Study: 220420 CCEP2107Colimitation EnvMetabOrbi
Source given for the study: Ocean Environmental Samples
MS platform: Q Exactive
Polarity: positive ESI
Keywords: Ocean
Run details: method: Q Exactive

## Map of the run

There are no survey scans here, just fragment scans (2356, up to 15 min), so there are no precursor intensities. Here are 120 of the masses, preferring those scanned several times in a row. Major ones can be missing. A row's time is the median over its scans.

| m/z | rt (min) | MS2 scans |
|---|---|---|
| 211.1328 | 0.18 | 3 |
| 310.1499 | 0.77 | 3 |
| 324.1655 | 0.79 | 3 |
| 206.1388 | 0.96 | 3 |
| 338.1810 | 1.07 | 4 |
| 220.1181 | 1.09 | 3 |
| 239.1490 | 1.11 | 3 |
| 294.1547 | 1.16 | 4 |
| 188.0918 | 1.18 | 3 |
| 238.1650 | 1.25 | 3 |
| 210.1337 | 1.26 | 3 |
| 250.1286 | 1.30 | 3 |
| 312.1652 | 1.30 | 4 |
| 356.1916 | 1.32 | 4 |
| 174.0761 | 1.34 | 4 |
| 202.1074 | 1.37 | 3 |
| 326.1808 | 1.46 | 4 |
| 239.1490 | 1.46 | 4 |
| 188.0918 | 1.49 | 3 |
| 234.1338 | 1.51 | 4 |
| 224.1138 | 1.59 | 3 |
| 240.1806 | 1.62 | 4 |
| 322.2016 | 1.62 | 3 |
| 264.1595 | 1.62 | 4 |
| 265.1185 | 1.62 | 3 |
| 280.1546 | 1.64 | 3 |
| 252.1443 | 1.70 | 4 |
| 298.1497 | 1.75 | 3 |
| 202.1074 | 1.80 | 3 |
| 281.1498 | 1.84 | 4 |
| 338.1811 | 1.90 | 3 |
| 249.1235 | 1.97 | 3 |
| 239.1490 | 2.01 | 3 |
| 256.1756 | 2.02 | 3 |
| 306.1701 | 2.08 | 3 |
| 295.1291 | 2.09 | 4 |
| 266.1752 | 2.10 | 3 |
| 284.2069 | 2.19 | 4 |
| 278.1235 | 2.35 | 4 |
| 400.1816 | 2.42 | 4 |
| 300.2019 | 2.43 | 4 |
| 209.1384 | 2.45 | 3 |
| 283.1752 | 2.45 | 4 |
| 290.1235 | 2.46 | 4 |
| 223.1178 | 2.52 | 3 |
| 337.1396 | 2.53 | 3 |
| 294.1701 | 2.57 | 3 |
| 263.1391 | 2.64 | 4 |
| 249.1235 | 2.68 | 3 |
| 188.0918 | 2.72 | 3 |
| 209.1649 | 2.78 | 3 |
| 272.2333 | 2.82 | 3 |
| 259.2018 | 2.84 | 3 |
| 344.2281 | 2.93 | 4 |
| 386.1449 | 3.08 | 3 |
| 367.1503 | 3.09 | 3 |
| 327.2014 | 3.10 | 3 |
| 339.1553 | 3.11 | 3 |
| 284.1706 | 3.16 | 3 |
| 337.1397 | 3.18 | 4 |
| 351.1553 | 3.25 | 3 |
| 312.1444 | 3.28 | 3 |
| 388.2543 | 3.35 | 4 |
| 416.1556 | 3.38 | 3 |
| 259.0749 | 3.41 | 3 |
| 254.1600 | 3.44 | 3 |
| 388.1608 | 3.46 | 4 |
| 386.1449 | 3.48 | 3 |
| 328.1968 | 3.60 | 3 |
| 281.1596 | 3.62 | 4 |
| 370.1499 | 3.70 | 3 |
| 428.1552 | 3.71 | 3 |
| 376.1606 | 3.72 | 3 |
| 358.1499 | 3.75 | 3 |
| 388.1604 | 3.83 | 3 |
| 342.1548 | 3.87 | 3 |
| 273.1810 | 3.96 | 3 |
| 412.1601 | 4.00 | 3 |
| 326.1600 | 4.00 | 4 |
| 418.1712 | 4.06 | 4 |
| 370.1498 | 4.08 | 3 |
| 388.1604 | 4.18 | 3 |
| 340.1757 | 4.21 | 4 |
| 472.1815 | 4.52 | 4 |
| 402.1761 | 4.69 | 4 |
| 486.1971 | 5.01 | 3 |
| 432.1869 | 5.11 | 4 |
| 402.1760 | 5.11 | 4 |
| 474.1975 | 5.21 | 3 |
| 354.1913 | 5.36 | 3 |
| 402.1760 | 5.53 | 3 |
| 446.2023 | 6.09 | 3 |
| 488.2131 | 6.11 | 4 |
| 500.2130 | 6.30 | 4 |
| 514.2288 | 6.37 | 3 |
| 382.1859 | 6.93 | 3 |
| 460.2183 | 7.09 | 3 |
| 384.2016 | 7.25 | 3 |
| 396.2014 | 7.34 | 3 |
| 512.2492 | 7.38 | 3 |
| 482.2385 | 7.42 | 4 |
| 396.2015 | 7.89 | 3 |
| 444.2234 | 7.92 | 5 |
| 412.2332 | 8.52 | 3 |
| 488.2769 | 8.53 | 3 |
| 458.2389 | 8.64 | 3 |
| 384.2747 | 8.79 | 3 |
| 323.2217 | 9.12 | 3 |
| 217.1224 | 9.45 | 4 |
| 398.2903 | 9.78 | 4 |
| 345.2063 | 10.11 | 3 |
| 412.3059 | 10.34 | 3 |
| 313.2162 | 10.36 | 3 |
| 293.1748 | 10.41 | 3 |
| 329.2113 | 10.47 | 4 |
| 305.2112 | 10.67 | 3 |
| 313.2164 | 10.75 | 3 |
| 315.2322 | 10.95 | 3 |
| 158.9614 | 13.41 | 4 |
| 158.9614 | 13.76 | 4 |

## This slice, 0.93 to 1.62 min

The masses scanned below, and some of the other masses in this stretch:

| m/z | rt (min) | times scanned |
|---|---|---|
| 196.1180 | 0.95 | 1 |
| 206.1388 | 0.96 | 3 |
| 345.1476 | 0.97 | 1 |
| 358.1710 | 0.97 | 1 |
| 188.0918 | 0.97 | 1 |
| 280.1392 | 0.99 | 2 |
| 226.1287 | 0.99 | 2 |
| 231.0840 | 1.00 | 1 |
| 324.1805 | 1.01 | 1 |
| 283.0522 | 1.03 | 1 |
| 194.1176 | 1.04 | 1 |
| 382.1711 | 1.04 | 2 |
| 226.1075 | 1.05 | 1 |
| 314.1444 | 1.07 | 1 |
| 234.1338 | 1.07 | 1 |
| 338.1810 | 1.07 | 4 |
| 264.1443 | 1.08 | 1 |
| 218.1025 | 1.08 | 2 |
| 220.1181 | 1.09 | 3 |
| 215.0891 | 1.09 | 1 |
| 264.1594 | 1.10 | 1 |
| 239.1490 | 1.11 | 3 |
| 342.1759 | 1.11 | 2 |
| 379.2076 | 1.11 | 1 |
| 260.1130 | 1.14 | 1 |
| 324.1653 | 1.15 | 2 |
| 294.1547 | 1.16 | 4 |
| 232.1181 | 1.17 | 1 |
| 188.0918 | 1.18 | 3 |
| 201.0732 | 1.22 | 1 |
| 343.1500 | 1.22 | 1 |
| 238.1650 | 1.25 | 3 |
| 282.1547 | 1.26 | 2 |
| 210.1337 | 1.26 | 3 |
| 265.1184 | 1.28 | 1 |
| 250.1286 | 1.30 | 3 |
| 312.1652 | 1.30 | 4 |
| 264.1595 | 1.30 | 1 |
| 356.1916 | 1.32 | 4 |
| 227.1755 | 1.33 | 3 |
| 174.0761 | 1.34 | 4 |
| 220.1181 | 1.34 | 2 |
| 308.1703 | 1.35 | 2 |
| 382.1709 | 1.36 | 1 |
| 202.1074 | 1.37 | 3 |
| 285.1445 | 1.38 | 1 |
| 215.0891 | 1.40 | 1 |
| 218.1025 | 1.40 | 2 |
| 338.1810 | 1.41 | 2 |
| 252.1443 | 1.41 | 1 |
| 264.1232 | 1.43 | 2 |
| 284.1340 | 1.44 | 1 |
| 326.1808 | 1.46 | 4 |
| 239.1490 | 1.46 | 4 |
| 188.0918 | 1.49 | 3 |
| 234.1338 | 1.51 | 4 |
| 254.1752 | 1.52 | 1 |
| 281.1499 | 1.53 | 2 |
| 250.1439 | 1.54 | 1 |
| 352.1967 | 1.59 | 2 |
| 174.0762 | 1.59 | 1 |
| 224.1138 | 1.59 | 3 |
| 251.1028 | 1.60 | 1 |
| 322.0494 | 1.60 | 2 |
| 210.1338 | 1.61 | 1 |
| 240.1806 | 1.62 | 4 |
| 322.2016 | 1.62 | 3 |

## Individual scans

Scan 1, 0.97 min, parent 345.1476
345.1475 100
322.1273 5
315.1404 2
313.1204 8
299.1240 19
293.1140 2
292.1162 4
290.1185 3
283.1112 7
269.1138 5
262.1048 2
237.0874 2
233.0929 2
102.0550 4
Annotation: Neutral losses: CH4O to 313.1204. Fragments with one fitting formula: 102.0550 C4H8NO2+.

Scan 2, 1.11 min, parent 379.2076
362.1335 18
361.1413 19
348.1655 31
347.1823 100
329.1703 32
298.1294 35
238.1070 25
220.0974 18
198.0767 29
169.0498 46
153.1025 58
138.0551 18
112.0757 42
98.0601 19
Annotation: Neutral losses: CH5N to 348.1655, CH4O to 347.1823. Fragments with one fitting formula: 169.0498 C8H9O4+, 153.1025 C8H13N2O+, 138.0551 C7H8NO2+, 112.0757 C6H10NO+, 98.0601 C5H8NO+.

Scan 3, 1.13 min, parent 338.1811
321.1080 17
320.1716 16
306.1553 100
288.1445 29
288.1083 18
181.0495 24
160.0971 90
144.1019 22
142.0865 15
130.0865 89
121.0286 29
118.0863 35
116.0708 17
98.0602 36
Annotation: Ion formula C14H28NO8+; adduct and structure open.
Annotated peaks: 98.0602: C5H8NO+; 116.0708: C5H10NO2+; 118.0863: C5H12NO2+; 121.0286: C7H5O2+; 130.0865: C6H12NO2+; 142.0865: C7H12NO2+ loss of C7H16O6; 144.1019: C7H14NO2+ loss of C7H14O6; 160.0971: C7H14NO3+ loss of C7H14O5; 181.0495: C9H9O4+; 288.1445: C13H22NO6+; 306.1553: C13H24NO7+ loss of CH4O; 320.1716: C14H26NO7+ loss of H2O

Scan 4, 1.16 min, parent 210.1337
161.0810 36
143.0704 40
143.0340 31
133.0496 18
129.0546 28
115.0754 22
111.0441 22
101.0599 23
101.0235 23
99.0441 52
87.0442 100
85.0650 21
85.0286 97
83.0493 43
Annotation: Likely formula C8H16O5 ([M+NH4]+, ion C8H20NO5+).
Annotated peaks: 83.0493: C5H7O+; 85.0286: C4H5O2+; 85.0650: C5H9O+; 87.0442: C4H7O2+; 99.0441: C5H7O2+; 101.0235: C4H5O3+; 101.0599: C5H9O2+; 111.0441: C6H7O2+; 115.0754: C6H11O2+; 129.0546: C6H9O3+; 133.0496: C5H9O4+; 143.0704: C7H11O3+; 161.0810: C7H13O4+

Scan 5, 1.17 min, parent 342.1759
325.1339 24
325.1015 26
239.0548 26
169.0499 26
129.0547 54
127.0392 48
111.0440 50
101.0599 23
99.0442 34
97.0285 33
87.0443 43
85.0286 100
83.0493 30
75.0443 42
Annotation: Likely formula C13H24O9 ([M+NH4]+, ion C13H28NO9+). Class: Organooxygen compounds.
Annotated peaks: 75.0443: C3H7O2+; 83.0493: C5H7O+; 85.0286: C4H5O2+; 87.0443: C4H7O2+; 97.0285: C5H5O2+; 99.0442: C5H7O2+; 101.0599: C5H9O2+; 111.0440: C6H7O2+; 127.0392: C6H7O3+; 129.0547: C6H9O3+; 169.0499: C8H9O4+

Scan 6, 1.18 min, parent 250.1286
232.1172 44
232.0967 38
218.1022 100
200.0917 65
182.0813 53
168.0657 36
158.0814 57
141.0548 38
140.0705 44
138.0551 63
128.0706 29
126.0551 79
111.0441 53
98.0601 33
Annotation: Likely formula C10H19NO6 ([M+H]+, ion C10H20NO6+). Class: Organooxygen compounds.
Annotated peaks: 98.0601: C5H8NO+ loss of C5H12O5; 111.0441: C6H7O2+; 126.0551: C6H8NO2+; 128.0706: C6H10NO2+ loss of C4H10O4; 138.0551: C7H8NO2+; 140.0705: C7H10NO2+; 141.0548: C7H9O3+; 158.0814: C7H12NO3+ loss of C3H8O3; 168.0657: C8H10NO3+; 182.0813: C9H12NO3+; 200.0917: C9H14NO4+; 218.1022: C9H16NO5+ loss of CH4O; 232.1172: C10H18NO5+ loss of H2O

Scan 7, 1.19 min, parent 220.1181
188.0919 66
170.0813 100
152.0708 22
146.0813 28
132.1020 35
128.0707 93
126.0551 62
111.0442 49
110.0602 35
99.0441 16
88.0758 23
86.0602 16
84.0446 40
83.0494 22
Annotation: Likely formula C9H17NO5 ([M+H]+, ion C9H18NO5+).
Annotated peaks: 83.0494: C5H7O+ loss of C4H11NO4; 84.0446: C4H6NO+ loss of C5H12O4; 86.0602: C4H8NO+ loss of C5H10O4; 88.0758: C4H10NO+ loss of C5H8O4; 99.0441: C5H7O2+ loss of C4H11NO3; 110.0602: C6H8NO+; 111.0442: C6H7O2+; 126.0551: C6H8NO2+; 128.0707: C6H10NO2+ loss of C3H8O3; 132.1020: C6H14NO2+ loss of C3H4O3; 146.0813: C6H12NO3+ loss of C3H6O2; 152.0708: C8H10NO2+; 170.0813: C8H12NO3+; 188.0919: C8H14NO4+ loss of CH4O

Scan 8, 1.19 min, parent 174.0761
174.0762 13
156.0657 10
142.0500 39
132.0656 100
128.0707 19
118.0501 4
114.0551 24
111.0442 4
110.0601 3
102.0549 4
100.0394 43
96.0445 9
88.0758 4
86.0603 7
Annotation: Likely formula C7H11NO4 ([M+H]+, ion C7H12NO4+).
Annotated peaks: 86.0603: C4H8NO+ loss of C3H4O3; 88.0758: C4H10NO+ loss of C3H2O3; 96.0445: C5H6NO+ loss of C2H6O3; 100.0394: C4H6NO2+ loss of C3H6O2; 114.0551: C5H8NO2+ loss of C2H4O2; 118.0501: C4H8NO3+ loss of C3H4O; 128.0707: C6H10NO2+ loss of CH2O2; 132.0656: C5H10NO3+ loss of C2H2O; 142.0500: C6H8NO3+ loss of CH4O; 156.0657: C7H10NO3+ loss of H2O; 174.0762: C7H12NO4+ precursor

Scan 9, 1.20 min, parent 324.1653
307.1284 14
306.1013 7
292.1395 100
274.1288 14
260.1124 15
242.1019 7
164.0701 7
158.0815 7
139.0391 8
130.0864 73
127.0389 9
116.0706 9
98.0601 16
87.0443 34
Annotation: Likely formula C13H25NO8 ([M+H]+, ion C13H26NO8+). Class: Organooxygen compounds.
Annotated peaks: 87.0443: C4H7O2+; 98.0601: C5H8NO+; 116.0706: C5H10NO2+; 127.0389: C6H7O3+; 130.0864: C6H12NO2+ loss of C7H14O6; 139.0391: C7H7O3+; 158.0815: C7H12NO3+ loss of C6H14O5; 164.0701: C9H10NO2+; 242.1019: C11H16NO5+; 260.1124: C11H18NO6+; 274.1288: C12H20NO6+; 292.1395: C12H22NO7+ loss of CH4O

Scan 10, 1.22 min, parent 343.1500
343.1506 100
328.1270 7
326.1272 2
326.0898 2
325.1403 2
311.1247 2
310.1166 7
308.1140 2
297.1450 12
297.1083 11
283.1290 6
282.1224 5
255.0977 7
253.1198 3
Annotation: Likely formula C15H22N2O7 ([M+H]+, ion C15H23N2O7+). Class: Carboxylic acids and derivatives.
Annotated peaks: 255.0977: C11H15N2O5+ loss of C4H8O2; 283.1290: C13H19N2O5+ loss of C2H4O2; 297.1083: C13H17N2O6+ loss of C2H6O; 297.1450: C14H21N2O5+ loss of CH2O2; 308.1140: C15H18NO6+ loss of H2O + NH3; 310.1166: C14H18N2O6+•; 311.1247: C14H19N2O6+ loss of CH4O; 325.1403: C15H21N2O6+ loss of H2O; 328.1270: C14H20N2O7+•; 343.1506: C15H23N2O7+ precursor

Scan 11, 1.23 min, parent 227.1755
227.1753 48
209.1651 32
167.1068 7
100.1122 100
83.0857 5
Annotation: Ion formula C12H23N2O2+; adduct and structure open.
Annotated peaks: 83.0857: C6H11+ loss of C6H12N2O2; 100.1122: C6H14N+ loss of C6H9NO2; 167.1068: C10H15O2+ loss of C2H8N2; 209.1651: C12H21N2O+ loss of H2O; 227.1753: C12H23N2O2+ precursor

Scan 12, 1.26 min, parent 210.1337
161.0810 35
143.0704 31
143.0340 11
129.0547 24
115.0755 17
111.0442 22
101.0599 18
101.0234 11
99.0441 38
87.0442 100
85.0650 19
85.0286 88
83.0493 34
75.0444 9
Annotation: Likely formula C8H16O5 ([M+NH4]+, ion C8H20NO5+).
Annotated peaks: 75.0444: C3H7O2+ loss of C5H13NO3; 83.0493: C5H7O+; 85.0286: C4H5O2+; 85.0650: C5H9O+; 87.0442: C4H7O2+; 99.0441: C5H7O2+; 101.0234: C4H5O3+; 101.0599: C5H9O2+; 111.0442: C6H7O2+; 115.0755: C6H11O2+; 129.0547: C6H9O3+; 143.0704: C7H11O3+; 161.0810: C7H13O4+

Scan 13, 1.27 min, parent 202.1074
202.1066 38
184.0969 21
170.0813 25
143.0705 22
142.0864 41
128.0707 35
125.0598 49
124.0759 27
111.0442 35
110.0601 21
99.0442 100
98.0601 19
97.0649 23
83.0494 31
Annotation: Ion formula C9H16NO4+; adduct and structure open.
Annotated peaks: 83.0494: C5H7O+ loss of C4H9NO3; 97.0649: C6H9O+ loss of C3H7NO3; 98.0601: C5H8NO+ loss of C4H8O3; 99.0442: C5H7O2+ loss of C4H9NO2; 110.0601: C6H8NO+ loss of C3H8O3; 111.0442: C6H7O2+ loss of C3H9NO2; 124.0759: C7H10NO+ loss of C2H6O3; 125.0598: C7H9O2+ loss of C2H7NO2; 128.0707: C6H10NO2+ loss of C3H6O2; 142.0864: C7H12NO2+ loss of C2H4O2; 143.0705: C7H11O3+ loss of C2H5NO; 170.0813: C8H12NO3+ loss of CH4O; 184.0969: C9H14NO3+ loss of H2O; 202.1066: C9H16NO4+ precursor

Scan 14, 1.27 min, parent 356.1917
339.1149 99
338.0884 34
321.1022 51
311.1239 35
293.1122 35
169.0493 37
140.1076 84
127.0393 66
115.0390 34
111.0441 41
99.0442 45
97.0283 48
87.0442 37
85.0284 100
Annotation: Ion formula C14H30NO9+; adduct and structure open. This ion alone may not settle the call.
Annotated peaks: 85.0284: C4H5O2+; 87.0442: C4H7O2+; 97.0283: C5H5O2+; 99.0442: C5H7O2+; 111.0441: C6H7O2+; 115.0390: C5H7O3+; 127.0393: C6H7O3+; 140.1076: C8H14NO+; 169.0493: C8H9O4+

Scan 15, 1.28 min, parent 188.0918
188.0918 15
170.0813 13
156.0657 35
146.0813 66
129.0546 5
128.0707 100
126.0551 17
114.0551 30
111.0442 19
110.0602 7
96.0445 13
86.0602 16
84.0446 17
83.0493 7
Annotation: Ion formula C8H14NO4+; adduct and structure open. Possibly formed in the source.
Annotated peaks: 83.0493: C5H7O+ loss of C3H7NO3; 84.0446: C4H6NO+ loss of C4H8O3; 86.0602: C4H8NO+ loss of C4H6O3; 96.0445: C5H6NO+ loss of C3H8O3; 110.0602: C6H8NO+ loss of C2H6O3; 111.0442: C6H7O2+ loss of C2H7NO2; 114.0551: C5H8NO2+ loss of C3H6O2; 126.0551: C6H8NO2+ loss of C2H6O2; 128.0707: C6H10NO2+ loss of C2H4O2; 129.0546: C6H9O3+ loss of C2H5NO; 146.0813: C6H12NO3+ loss of C2H2O; 156.0657: C7H10NO3+ loss of CH4O; 170.0813: C8H12NO3+ loss of H2O; 188.0918: C8H14NO4+ precursor

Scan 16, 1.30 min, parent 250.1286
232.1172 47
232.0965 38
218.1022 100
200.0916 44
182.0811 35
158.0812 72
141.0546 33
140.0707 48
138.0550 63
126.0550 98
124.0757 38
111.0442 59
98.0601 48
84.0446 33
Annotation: Likely formula C10H19NO6 ([M+H]+, ion C10H20NO6+). Class: Organooxygen compounds.
Annotated peaks: 84.0446: C4H6NO+ loss of C6H14O5; 98.0601: C5H8NO+ loss of C5H12O5; 111.0442: C6H7O2+; 124.0757: C7H10NO+; 126.0550: C6H8NO2+; 138.0550: C7H8NO2+; 140.0707: C7H10NO2+; 141.0546: C7H9O3+; 158.0812: C7H12NO3+ loss of C3H8O3; 182.0811: C9H12NO3+; 200.0916: C9H14NO4+; 218.1022: C9H16NO5+ loss of CH4O; 232.1172: C10H18NO5+ loss of H2O

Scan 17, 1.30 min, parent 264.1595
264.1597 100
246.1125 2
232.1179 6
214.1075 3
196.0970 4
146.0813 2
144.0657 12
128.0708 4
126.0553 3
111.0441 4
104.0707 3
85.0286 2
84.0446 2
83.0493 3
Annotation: Ion formula C15H22NO3+; adduct and structure open.
Annotated peaks: 83.0493: C5H7O+ loss of C10H15NO2; 84.0446: C4H6NO+ loss of C11H16O2; 85.0286: C4H5O2+ loss of C11H17NO; 104.0707: C4H10NO2+ loss of C11H12O; 111.0441: C6H7O2+ loss of C9H15NO; 126.0553: C6H8NO2+ loss of C9H14O; 128.0708: C6H10NO2+ loss of C9H12O; 144.0657: C6H10NO3+ loss of C9H12; 146.0813: C6H12NO3+ loss of C9H10; 196.0970: C10H14NO3+ loss of C5H8; 264.1597: C15H22NO3+ precursor

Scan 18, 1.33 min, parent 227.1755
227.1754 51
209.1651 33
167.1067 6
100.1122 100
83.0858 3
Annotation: Ion formula C12H23N2O2+; adduct and structure open.
Annotated peaks: 100.1122: C6H14N+ loss of C6H9NO2; 167.1067: C10H15O2+ loss of C2H8N2; 209.1651: C12H21N2O+ loss of H2O; 227.1754: C12H23N2O2+ precursor

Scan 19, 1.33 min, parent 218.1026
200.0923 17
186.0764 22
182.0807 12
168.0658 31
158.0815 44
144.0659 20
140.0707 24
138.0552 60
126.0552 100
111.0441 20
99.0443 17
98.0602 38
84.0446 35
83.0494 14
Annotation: Ion formula C9H16NO5+; adduct and structure open. Possibly formed in the source.
Annotated peaks: 83.0494: C5H7O+ loss of C4H9NO4; 84.0446: C4H6NO+ loss of C5H10O4; 98.0602: C5H8NO+ loss of C4H8O4; 99.0443: C5H7O2+ loss of C4H9NO3; 111.0441: C6H7O2+ loss of C3H9NO3; 126.0552: C6H8NO2+ loss of C3H8O3; 138.0552: C7H8NO2+; 140.0707: C7H10NO2+ loss of C2H6O3; 144.0659: C6H10NO3+ loss of C3H6O2; 158.0815: C7H12NO3+ loss of C2H4O2; 168.0658: C8H10NO3+; 182.0807: C9H12NO3+ loss of 2 H2O; 186.0764: C8H12NO4+ loss of CH4O; 200.0923: C9H14NO4+ loss of H2O

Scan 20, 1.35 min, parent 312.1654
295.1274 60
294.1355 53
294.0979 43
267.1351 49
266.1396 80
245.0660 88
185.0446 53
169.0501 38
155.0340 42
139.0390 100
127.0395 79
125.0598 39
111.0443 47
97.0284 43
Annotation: Ion formula C12H26NO8+; adduct and structure open. This ion alone may not settle the call.
Annotated peaks: 97.0284: C5H5O2+; 111.0443: C6H7O2+; 125.0598: C7H9O2+; 127.0395: C6H7O3+; 139.0390: C7H7O3+; 155.0340: C7H7O4+; 169.0501: C8H9O4+

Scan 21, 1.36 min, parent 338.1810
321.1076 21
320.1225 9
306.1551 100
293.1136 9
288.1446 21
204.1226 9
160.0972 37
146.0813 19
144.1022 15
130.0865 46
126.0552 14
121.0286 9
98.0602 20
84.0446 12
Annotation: Likely formula C14H27NO8 ([M+H]+, ion C14H28NO8+). Class: Organooxygen compounds.
Annotated peaks: 84.0446: C4H6NO+; 98.0602: C5H8NO+; 121.0286: C7H5O2+; 126.0552: C6H8NO2+; 130.0865: C6H12NO2+; 144.1022: C7H14NO2+ loss of C7H14O6; 146.0813: C6H12NO3+ loss of C8H16O5; 160.0972: C7H14NO3+ loss of C7H14O5; 204.1226: C9H18NO4+ loss of C5H10O4; 288.1446: C13H22NO6+; 306.1551: C13H24NO7+ loss of CH4O

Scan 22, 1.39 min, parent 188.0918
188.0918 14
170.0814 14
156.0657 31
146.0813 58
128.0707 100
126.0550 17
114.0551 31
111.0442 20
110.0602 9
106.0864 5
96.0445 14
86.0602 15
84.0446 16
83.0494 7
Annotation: Ion formula C8H14NO4+; adduct and structure open. Class: Organooxygen compounds. Possibly formed in the source.
Annotated peaks: 83.0494: C5H7O+ loss of C3H7NO3; 84.0446: C4H6NO+ loss of C4H8O3; 86.0602: C4H8NO+ loss of C4H6O3; 96.0445: C5H6NO+ loss of C3H8O3; 106.0864: C4H12NO2+ loss of C4H2O2; 110.0602: C6H8NO+ loss of C2H6O3; 111.0442: C6H7O2+ loss of C2H7NO2; 114.0551: C5H8NO2+ loss of C3H6O2; 126.0550: C6H8NO2+ loss of C2H6O2; 128.0707: C6H10NO2+ loss of C2H4O2; 146.0813: C6H12NO3+ loss of C2H2O; 156.0657: C7H10NO3+ loss of CH4O; 170.0814: C8H12NO3+ loss of H2O; 188.0918: C8H14NO4+ precursor

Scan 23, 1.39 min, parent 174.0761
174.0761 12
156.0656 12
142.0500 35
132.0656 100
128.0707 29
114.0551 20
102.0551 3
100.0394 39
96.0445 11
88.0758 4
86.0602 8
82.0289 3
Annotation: Likely formula C7H11NO4 ([M+H]+, ion C7H12NO4+).
Annotated peaks: 86.0602: C4H8NO+ loss of C3H4O3; 88.0758: C4H10NO+ loss of C3H2O3; 96.0445: C5H6NO+ loss of C2H6O3; 100.0394: C4H6NO2+ loss of C3H6O2; 114.0551: C5H8NO2+ loss of C2H4O2; 128.0707: C6H10NO2+ loss of CH2O2; 132.0656: C5H10NO3+ loss of C2H2O; 142.0500: C6H8NO3+ loss of CH4O; 156.0656: C7H10NO3+ loss of H2O; 174.0761: C7H12NO4+ precursor

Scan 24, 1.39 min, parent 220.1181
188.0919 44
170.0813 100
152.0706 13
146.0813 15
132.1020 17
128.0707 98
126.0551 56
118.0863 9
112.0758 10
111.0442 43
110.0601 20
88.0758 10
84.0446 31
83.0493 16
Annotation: Likely formula C9H17NO5 ([M+H]+, ion C9H18NO5+). Class: Organooxygen compounds.
Annotated peaks: 83.0493: C5H7O+ loss of C4H11NO4; 84.0446: C4H6NO+ loss of C5H12O4; 88.0758: C4H10NO+ loss of C5H8O4; 110.0601: C6H8NO+; 111.0442: C6H7O2+; 112.0758: C6H10NO+ loss of C3H8O4; 118.0863: C5H12NO2+ loss of C4H6O3; 126.0551: C6H8NO2+; 128.0707: C6H10NO2+ loss of C3H8O3; 132.1020: C6H14NO2+ loss of C3H4O3; 146.0813: C6H12NO3+ loss of C3H6O2; 152.0706: C8H10NO2+; 170.0813: C8H12NO3+; 188.0919: C8H14NO4+ loss of CH4O

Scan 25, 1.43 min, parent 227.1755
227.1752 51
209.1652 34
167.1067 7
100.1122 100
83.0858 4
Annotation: Ion formula C12H23N2O2+; adduct and structure open.
Annotated peaks: 100.1122: C6H14N+ loss of C6H9NO2; 167.1067: C10H15O2+ loss of C2H8N2; 209.1652: C12H21N2O+ loss of H2O; 227.1752: C12H23N2O2+ precursor

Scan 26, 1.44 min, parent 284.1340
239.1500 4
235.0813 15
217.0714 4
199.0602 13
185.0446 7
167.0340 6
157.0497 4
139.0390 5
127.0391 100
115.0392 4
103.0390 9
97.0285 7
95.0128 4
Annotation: Likely formula C10H18O8 ([M+NH4]+, ion C10H22NO8+). Class: Organooxygen compounds.
Candidates for C10H18O8 [M+NH4]+, with the chance of each: COC(=O)C1(OC)CC(O)C(O)C(C(O)CO)O1 (in silico) 16%; COC1(C(=O)O)CC(O)CC(C(O)C(O)CO)O1 4%; not listed 80%
Annotated peaks: 95.0128: C5H3O2+; 97.0285: C5H5O2+; 103.0390: C4H7O3+ loss of C6H15NO5; 115.0392: C5H7O3+; 127.0391: C6H7O3+; 139.0390: C7H7O3+; 167.0340: C8H7O4+; 185.0446: C8H9O5+; 199.0602: C9H11O5+; 235.0813: C9H15O7+

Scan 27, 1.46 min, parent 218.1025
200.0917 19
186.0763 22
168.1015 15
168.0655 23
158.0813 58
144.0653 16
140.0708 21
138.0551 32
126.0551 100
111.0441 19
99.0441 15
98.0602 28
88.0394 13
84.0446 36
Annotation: Ion formula C9H16NO5+; adduct and structure open.
Annotated peaks: 84.0446: C4H6NO+ loss of C5H10O4; 88.0394: C3H6NO2+ loss of C6H10O3; 98.0602: C5H8NO+ loss of C4H8O4; 99.0441: C5H7O2+ loss of C4H9NO3; 111.0441: C6H7O2+ loss of C3H9NO3; 126.0551: C6H8NO2+ loss of C3H8O3; 138.0551: C7H8NO2+; 140.0708: C7H10NO2+ loss of C2H6O3; 144.0653: C6H10NO3+ loss of C3H6O2; 158.0813: C7H12NO3+ loss of C2H4O2; 168.0655: C8H10NO3+; 186.0763: C8H12NO4+ loss of CH4O; 200.0917: C9H14NO4+ loss of H2O

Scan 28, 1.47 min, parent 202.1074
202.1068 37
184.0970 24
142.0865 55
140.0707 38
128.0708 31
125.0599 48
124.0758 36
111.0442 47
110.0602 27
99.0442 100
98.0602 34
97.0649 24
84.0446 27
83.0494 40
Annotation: Elutes with scan 24, and together they fit one molecule, C9H17NO5, as [M+H]+ there and [M+H-H2O]+ here. That would make the ion C9H16NO4+.
Annotated peaks: 83.0494: C5H7O+ loss of C4H9NO3; 84.0446: C4H6NO+ loss of C5H10O3; 97.0649: C6H9O+ loss of C3H7NO3; 98.0602: C5H8NO+ loss of C4H8O3; 99.0442: C5H7O2+ loss of C4H9NO2; 110.0602: C6H8NO+ loss of C3H8O3; 111.0442: C6H7O2+ loss of C3H9NO2; 124.0758: C7H10NO+ loss of C2H6O3; 125.0599: C7H9O2+ loss of C2H7NO2; 128.0708: C6H10NO2+ loss of C3H6O2; 140.0707: C7H10NO2+ loss of C2H6O2; 142.0865: C7H12NO2+ loss of C2H4O2; 184.0970: C9H14NO3+ loss of H2O; 202.1068: C9H16NO4+ precursor

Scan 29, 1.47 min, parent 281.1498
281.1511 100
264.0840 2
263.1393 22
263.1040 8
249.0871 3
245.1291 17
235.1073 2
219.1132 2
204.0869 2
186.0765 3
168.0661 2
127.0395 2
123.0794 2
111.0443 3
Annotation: Ion formula C14H21N2O4+; adduct and structure open.
Annotated peaks: 111.0443: C6H7O2+ loss of C8H14N2O2; 127.0395: C6H7O3+ loss of C8H14N2O; 168.0661: C8H10NO3+ loss of C6H11NO; 186.0765: C8H12NO4+ loss of C6H9N; 219.1132: C12H15N2O2+ loss of C2H6O2; 235.1073: C12H15N2O3+ loss of C2H6O; 245.1291: C14H17N2O2+ loss of 2 H2O; 263.1393: C14H19N2O3+ loss of H2O; 281.1511: C14H21N2O4+ precursor

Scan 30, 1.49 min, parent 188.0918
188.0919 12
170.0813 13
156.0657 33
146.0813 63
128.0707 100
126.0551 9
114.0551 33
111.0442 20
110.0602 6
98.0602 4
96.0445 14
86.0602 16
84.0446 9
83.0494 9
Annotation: Ion formula C8H14NO4+; adduct and structure open. Class: Organooxygen compounds.
Annotated peaks: 83.0494: C5H7O+ loss of C3H7NO3; 84.0446: C4H6NO+ loss of C4H8O3; 86.0602: C4H8NO+ loss of C4H6O3; 96.0445: C5H6NO+ loss of C3H8O3; 110.0602: C6H8NO+ loss of C2H6O3; 111.0442: C6H7O2+ loss of C2H7NO2; 114.0551: C5H8NO2+ loss of C3H6O2; 126.0551: C6H8NO2+ loss of C2H6O2; 128.0707: C6H10NO2+ loss of C2H4O2; 146.0813: C6H12NO3+ loss of C2H2O; 156.0657: C7H10NO3+ loss of CH4O; 170.0813: C8H12NO3+ loss of H2O; 188.0919: C8H14NO4+ precursor

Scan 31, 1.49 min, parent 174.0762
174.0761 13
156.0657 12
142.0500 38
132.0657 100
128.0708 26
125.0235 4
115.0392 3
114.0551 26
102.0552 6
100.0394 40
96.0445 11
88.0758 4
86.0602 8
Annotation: Likely formula C7H11NO4 ([M+H]+, ion C7H12NO4+).
Annotated peaks: 86.0602: C4H8NO+ loss of C3H4O3; 96.0445: C5H6NO+ loss of C2H6O3; 100.0394: C4H6NO2+ loss of C3H6O2; 102.0552: C4H8NO2+ loss of C3H4O2; 114.0551: C5H8NO2+ loss of C2H4O2; 128.0708: C6H10NO2+ loss of CH2O2; 132.0657: C5H10NO3+ loss of C2H2O; 142.0500: C6H8NO3+ loss of CH4O; 156.0657: C7H10NO3+ loss of H2O; 174.0761: C7H12NO4+ precursor

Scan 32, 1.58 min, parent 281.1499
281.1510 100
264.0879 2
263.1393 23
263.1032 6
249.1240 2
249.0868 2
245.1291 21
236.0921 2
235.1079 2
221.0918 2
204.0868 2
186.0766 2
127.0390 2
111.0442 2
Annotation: Ion formula C14H21N2O4+; adduct and structure open.
Annotated peaks: 111.0442: C6H7O2+ loss of C8H14N2O2; 127.0390: C6H7O3+ loss of C8H14N2O; 186.0766: C8H12NO4+ loss of C6H9N; 221.0918: C11H13N2O3+ loss of C3H8O; 235.1079: C12H15N2O3+ loss of C2H6O; 236.0921: C12H14NO4+ loss of C2H7N; 245.1291: C14H17N2O2+ loss of 2 H2O; 249.1240: C13H17N2O3+ loss of CH4O; 263.1393: C14H19N2O3+ loss of H2O; 281.1510: C14H21N2O4+ precursor

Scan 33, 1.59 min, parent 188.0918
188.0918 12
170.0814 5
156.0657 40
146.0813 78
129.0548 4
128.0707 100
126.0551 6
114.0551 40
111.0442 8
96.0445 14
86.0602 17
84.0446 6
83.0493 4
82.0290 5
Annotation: Ion formula C8H14NO4+; adduct and structure open. Class: Organooxygen compounds.
Annotated peaks: 82.0290: C4H4NO+ loss of C4H10O3; 84.0446: C4H6NO+ loss of C4H8O3; 86.0602: C4H8NO+ loss of C4H6O3; 96.0445: C5H6NO+ loss of C3H8O3; 111.0442: C6H7O2+ loss of C2H7NO2; 114.0551: C5H8NO2+ loss of C3H6O2; 126.0551: C6H8NO2+ loss of C2H6O2; 128.0707: C6H10NO2+ loss of C2H4O2; 129.0548: C6H9O3+ loss of C2H5NO; 146.0813: C6H12NO3+ loss of C2H2O; 156.0657: C7H10NO3+ loss of CH4O; 170.0814: C8H12NO3+ loss of H2O; 188.0918: C8H14NO4+ precursor

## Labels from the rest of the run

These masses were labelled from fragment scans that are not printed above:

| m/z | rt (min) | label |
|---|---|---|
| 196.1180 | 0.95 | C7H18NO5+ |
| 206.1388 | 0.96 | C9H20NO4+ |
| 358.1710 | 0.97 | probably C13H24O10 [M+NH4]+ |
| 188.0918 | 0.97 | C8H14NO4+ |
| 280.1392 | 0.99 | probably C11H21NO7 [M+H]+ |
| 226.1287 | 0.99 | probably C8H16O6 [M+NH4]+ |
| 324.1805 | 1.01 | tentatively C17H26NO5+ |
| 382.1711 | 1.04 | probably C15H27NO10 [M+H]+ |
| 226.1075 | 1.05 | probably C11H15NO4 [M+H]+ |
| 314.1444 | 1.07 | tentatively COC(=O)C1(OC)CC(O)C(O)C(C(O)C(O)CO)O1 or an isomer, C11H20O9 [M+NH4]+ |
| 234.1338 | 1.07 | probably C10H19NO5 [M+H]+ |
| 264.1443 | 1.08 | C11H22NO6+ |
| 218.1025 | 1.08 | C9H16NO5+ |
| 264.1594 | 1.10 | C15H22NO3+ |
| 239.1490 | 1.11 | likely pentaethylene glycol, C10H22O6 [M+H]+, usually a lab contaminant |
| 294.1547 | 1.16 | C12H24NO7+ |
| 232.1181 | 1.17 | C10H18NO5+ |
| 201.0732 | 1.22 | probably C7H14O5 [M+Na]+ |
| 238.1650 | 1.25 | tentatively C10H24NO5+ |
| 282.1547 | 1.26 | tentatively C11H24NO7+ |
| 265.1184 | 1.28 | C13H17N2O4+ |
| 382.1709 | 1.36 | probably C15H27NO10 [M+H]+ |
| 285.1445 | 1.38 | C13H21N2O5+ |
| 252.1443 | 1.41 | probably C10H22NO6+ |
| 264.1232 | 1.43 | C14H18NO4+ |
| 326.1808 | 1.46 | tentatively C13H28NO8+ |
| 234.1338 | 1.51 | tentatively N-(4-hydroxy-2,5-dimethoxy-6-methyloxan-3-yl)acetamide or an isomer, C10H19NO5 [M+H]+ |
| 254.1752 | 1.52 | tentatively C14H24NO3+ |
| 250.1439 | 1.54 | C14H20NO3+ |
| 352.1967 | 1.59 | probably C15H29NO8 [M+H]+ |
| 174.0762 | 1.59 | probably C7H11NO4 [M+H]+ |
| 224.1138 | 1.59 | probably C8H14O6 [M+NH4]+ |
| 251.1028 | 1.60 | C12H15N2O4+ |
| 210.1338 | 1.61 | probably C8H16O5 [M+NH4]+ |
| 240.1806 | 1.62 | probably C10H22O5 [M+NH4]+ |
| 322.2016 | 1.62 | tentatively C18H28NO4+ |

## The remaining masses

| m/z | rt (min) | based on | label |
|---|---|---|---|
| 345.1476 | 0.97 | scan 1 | no label |
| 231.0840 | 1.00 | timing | probably [M+Na]+ of the molecule that gives 226.1287 (C8H16O6) |
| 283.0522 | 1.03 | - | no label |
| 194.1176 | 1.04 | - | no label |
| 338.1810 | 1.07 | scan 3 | C14H28NO8+ |
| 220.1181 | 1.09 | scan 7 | probably C9H17NO5 [M+H]+ |
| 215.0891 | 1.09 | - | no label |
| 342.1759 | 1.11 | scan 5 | probably C13H24O9 [M+NH4]+ |
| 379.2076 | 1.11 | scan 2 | no label |
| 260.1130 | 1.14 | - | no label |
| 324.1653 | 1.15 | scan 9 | probably C13H25NO8 [M+H]+ |
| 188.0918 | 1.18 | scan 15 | C8H14NO4+ |
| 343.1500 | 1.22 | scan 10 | probably C15H22N2O7 [M+H]+ |
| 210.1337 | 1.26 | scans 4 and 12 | probably C8H16O5 [M+NH4]+ |
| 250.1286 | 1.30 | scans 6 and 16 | probably C10H19NO6 [M+H]+ |
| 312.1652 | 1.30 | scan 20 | probably C12H26NO8+ |
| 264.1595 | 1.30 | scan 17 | C15H22NO3+ |
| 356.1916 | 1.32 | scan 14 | probably C14H30NO9+ |
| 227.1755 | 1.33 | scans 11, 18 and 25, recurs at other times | C12H23N2O2+ (perhaps background, or a peak's tail) |
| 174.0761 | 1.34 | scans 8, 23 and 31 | probably C7H11NO4 [M+H]+ |
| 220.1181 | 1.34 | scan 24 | probably C9H17NO5 [M+H]+ |
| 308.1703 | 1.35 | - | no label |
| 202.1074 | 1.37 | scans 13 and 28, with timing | probably [M+H-H2O]+ of the molecule that gives 220.1181 (C9H17NO5) |
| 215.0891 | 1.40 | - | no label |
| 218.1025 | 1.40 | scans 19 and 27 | C9H16NO5+ |
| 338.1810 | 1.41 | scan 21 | probably C14H27NO8 [M+H]+ |
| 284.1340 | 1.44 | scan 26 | probably C10H18O8 [M+NH4]+ |
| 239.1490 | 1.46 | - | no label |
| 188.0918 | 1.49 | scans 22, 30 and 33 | C8H14NO4+ |
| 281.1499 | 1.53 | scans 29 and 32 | C14H21N2O4+ |
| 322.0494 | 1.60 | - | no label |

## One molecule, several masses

- At 0.99 min, 2 masses probably come from one molecule, C8H16O6: 226.1287 [M+NH4]+ and 231.0840 [M+Na]+.
- At 1.34 min, 2 masses probably come from one molecule, C9H17NO5: 220.1181 [M+H]+ and 202.1074 [M+H-H2O]+.